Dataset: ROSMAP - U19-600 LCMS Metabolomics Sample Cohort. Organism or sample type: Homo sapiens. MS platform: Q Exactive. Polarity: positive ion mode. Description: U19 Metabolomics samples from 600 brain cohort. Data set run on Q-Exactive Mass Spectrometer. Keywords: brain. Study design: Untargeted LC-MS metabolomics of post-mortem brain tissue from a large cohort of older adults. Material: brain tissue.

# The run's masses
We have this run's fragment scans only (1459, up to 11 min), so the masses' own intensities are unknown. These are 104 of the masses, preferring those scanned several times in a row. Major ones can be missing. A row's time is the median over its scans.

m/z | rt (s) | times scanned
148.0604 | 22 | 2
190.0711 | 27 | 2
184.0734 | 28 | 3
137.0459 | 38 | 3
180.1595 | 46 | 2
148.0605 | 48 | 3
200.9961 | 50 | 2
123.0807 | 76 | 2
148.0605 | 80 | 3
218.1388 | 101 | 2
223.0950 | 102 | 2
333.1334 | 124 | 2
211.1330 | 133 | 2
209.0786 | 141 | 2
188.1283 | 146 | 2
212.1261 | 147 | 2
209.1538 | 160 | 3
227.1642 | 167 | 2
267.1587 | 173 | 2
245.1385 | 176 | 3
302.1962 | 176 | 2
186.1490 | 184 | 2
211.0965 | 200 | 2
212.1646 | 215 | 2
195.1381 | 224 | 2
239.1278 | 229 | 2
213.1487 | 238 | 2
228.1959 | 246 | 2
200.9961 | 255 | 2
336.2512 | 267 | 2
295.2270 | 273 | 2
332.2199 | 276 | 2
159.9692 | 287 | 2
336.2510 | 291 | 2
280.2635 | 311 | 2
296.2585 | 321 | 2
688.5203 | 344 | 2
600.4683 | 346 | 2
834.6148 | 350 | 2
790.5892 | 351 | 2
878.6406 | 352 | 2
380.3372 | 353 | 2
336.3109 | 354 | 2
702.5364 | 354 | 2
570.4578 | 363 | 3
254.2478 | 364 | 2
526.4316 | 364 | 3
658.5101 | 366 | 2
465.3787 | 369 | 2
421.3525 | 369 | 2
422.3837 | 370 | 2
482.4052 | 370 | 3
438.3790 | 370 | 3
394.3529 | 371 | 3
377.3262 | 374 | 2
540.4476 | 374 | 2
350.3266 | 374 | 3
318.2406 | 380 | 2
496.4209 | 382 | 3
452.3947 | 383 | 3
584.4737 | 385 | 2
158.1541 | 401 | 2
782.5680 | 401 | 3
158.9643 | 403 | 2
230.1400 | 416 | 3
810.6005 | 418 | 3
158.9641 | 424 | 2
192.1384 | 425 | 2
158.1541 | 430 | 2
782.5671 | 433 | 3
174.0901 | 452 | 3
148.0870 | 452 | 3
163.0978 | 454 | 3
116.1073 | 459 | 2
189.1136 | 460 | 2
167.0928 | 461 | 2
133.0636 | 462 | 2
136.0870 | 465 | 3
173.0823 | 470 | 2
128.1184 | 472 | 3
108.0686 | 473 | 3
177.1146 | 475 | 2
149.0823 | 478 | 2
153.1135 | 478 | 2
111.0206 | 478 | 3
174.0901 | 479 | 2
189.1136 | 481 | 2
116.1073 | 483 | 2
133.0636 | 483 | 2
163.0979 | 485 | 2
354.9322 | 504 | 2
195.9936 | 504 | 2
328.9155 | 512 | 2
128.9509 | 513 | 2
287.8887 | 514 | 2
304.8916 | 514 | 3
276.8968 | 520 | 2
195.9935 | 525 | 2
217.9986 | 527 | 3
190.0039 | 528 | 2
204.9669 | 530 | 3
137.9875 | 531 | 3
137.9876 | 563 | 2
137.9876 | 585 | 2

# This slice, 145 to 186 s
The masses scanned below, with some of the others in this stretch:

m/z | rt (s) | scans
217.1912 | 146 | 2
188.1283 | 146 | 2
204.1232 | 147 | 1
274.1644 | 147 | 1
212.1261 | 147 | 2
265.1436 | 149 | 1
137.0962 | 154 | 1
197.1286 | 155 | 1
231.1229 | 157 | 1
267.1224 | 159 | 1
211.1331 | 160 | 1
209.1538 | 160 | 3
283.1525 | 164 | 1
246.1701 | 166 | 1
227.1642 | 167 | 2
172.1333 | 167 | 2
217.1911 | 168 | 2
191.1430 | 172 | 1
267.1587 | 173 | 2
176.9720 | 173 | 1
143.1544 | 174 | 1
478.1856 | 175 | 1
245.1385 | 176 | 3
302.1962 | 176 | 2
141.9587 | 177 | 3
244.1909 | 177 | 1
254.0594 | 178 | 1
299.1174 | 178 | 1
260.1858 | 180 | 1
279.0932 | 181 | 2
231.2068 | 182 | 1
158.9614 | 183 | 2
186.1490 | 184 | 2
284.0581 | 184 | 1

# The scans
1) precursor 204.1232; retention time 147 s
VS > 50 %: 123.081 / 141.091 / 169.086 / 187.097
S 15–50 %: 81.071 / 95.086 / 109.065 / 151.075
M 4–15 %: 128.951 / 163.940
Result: Ion formula C9H18NO4+; adduct and structure open.
Annotated peaks: 81.071 C6H9+; 95.086 C7H11+; 109.065 C7H9O+; 123.081 C8H11O+; 141.091 C8H13O2+ (loss of CH5NO2); 151.075 C9H11O2+ (loss of 2 H2O + NH3); 169.086 C9H13O3+ (loss of H2O + NH3); 187.097 C9H15O4+ (loss of NH3)

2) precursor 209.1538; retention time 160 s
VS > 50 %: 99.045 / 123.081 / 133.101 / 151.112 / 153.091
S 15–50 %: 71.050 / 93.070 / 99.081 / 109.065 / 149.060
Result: Ion formula C13H21O2+; adduct and structure open.
Annotated peaks: 71.050 C4H7O+; 93.070 C7H9+; 99.045 C5H7O2+; 99.081 C6H11O+; 109.065 C7H9O+; 123.081 C8H11O+ (loss of C5H10O); 133.101 C10H13+ (loss of C3H8O2); 151.112 C10H15O+ (loss of C3H6O); 153.091 C9H13O2+ (loss of C4H8)

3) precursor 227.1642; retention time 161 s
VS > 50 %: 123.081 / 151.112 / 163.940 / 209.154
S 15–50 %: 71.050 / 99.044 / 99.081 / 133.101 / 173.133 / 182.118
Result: Ion formula C13H23O3+; adduct and structure open.
Annotated peaks: 71.050 C4H7O+; 99.044 C5H7O2+; 99.081 C6H11O+; 123.081 C8H11O+; 133.101 C10H13+; 151.112 C10H15O+ (loss of C3H8O2); 173.133 C13H17+ (loss of 3 H2O); 209.154 C13H21O2+ (loss of H2O)

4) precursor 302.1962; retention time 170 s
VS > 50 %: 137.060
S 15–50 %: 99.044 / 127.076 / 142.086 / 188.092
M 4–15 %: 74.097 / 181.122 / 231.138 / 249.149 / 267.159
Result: Ion formula C15H28NO5+; adduct and structure open.
Annotated peaks: 99.044 C5H7O2+; 127.076 C7H11O2+; 137.060 C8H9O2+; 181.122 C11H17O2+; 188.092 C8H14NO4+; 231.138 C15H19O2+; 249.149 C15H21O3+ (loss of 2 H2O + NH3); 267.159 C15H23O4+ (loss of H2O + NH3)

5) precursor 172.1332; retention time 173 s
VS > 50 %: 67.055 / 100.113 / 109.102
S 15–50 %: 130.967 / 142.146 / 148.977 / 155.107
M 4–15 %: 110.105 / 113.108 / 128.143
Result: Ion formula C9H18NO2+; adduct and structure open.
Annotated peaks: 67.055 C5H7+; 109.102 C8H13+ (loss of CH5NO2); 155.107 C9H15O2+ (loss of NH3)

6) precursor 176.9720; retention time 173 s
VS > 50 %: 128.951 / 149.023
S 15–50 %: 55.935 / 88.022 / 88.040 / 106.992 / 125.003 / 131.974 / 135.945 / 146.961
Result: Reads as inorganic or metal-containing ion.

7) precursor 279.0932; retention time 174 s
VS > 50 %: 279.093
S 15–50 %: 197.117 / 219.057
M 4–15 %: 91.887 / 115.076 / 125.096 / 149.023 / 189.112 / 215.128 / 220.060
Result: Ion formula C18H16OP+; adduct and structure open. A better scan would help confirm this.

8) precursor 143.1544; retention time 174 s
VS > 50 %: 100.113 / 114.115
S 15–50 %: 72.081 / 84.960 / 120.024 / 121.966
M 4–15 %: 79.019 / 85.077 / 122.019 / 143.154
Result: C8H19N2+; most likely C8H18N2 as [M+H]+. No structure assigned.
Annotated peaks: 72.081 C4H10N+ (loss of C4H9N); 85.077 C4H9N2+ (loss of C4H10); 100.113 C6H14N+ (loss of C2H5N); 143.154 C8H19N2+ precursor

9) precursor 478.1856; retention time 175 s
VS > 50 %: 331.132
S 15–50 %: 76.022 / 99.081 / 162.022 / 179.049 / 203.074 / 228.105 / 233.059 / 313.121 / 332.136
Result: C19H32N3O9S+; most likely C19H31N3O9S as [M+H]+. No structure assigned. Likely class: Carboxylic acids and derivatives.
Annotated peaks: 76.022 C2H6NS+; 99.081 C6H11O+; 162.022 C5H8NO3S+; 228.105 C11H18NO2S+
Candidates for C19H31N3O9S [M+H]+, with the chance of each: 0.05 CCCCCC(=O)C(CC(=O)O)SCC(NC(=O)CCC(N)C(=O)O)C(=O)NCC(=O)O (in silico); 0.04 NC(CCC(=O)NC(CSC1CC(=O)OC1CCCCCO)C(=O)NCC(=O)O)C(=O)O (in silico); 0.03 CCCCCC(=O)CC(SCC(NC(=O)CCC(N)C(=O)O)C(=O)NCC(=O)O)C(=O)O (in silico); 0.88 none of these

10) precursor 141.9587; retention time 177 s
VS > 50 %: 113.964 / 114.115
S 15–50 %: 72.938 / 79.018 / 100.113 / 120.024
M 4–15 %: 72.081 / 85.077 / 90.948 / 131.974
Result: Likely iron adduct ion: FeC3H4NO2+. A better scan would help confirm this.

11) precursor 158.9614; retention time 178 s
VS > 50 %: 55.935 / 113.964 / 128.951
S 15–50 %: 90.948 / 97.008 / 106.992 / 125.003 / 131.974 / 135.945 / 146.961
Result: Reads as salt cluster ion.

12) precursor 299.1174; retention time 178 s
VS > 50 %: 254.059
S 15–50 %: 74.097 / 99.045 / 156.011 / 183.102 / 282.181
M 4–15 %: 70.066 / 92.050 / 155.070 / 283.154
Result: Mass differences fit C2H7N to 254.059. Fragments with one fitting formula: 155.070 C8H11O3+, 99.045 C5H7O2+, 92.050 C6H6N+, 74.097 C4H12N+. Tentative formulas, best first: C12H19N4O3S+ 0.36.

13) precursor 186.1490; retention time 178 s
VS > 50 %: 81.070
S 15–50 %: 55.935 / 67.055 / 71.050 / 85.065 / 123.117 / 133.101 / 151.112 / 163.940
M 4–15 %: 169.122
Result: C10H20NO2+; most likely C10H16O2 as [M+NH4]+. No structure assigned.
Annotated peaks: 67.055 C5H7+; 71.050 C4H7O+; 81.070 C6H9+; 85.065 C5H9O+; 123.117 C9H15+ (loss of CH5NO2); 133.101 C10H13+ (loss of 2 H2O + NH3); 151.112 C10H15O+ (loss of H2O + NH3); 169.122 C10H17O2+ (loss of NH3)

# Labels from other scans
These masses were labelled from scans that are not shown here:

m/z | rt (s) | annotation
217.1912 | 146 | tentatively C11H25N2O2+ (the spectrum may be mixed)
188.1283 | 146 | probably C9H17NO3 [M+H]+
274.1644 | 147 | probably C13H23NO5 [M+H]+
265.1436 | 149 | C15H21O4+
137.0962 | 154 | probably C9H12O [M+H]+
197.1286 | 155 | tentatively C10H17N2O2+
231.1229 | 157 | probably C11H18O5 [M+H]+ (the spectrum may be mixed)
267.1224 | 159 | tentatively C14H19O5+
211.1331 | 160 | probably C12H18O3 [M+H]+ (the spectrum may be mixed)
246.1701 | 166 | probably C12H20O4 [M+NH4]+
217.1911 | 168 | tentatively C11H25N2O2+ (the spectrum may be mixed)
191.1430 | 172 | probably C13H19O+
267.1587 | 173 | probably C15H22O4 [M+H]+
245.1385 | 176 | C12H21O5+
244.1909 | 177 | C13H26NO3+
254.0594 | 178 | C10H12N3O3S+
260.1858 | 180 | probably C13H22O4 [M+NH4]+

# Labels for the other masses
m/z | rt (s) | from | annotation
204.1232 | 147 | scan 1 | C9H18NO4+
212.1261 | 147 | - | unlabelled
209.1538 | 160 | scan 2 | C13H21O2+
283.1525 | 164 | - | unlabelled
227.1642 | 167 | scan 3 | C13H23O3+
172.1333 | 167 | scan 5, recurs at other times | C9H18NO2+ (perhaps background, or a peak's tail)
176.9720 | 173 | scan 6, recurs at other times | probably an inorganic or metal-containing ion (perhaps background, or a peak's tail)
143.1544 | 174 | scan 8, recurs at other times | probably C8H18N2 [M+H]+ (perhaps background, or a peak's tail)
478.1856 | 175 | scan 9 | probably C19H31N3O9S [M+H]+
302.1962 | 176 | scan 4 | C15H28NO5+
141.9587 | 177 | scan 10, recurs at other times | probably an iron adduct ion (perhaps background, or a peak's tail)
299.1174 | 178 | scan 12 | unlabelled
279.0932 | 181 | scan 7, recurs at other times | probably C18H16OP+ (perhaps background, or a peak's tail)
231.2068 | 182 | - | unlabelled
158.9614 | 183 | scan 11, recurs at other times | probably a salt cluster ion (perhaps background, or a peak's tail)
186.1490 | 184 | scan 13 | probably C10H16O2 [M+NH4]+
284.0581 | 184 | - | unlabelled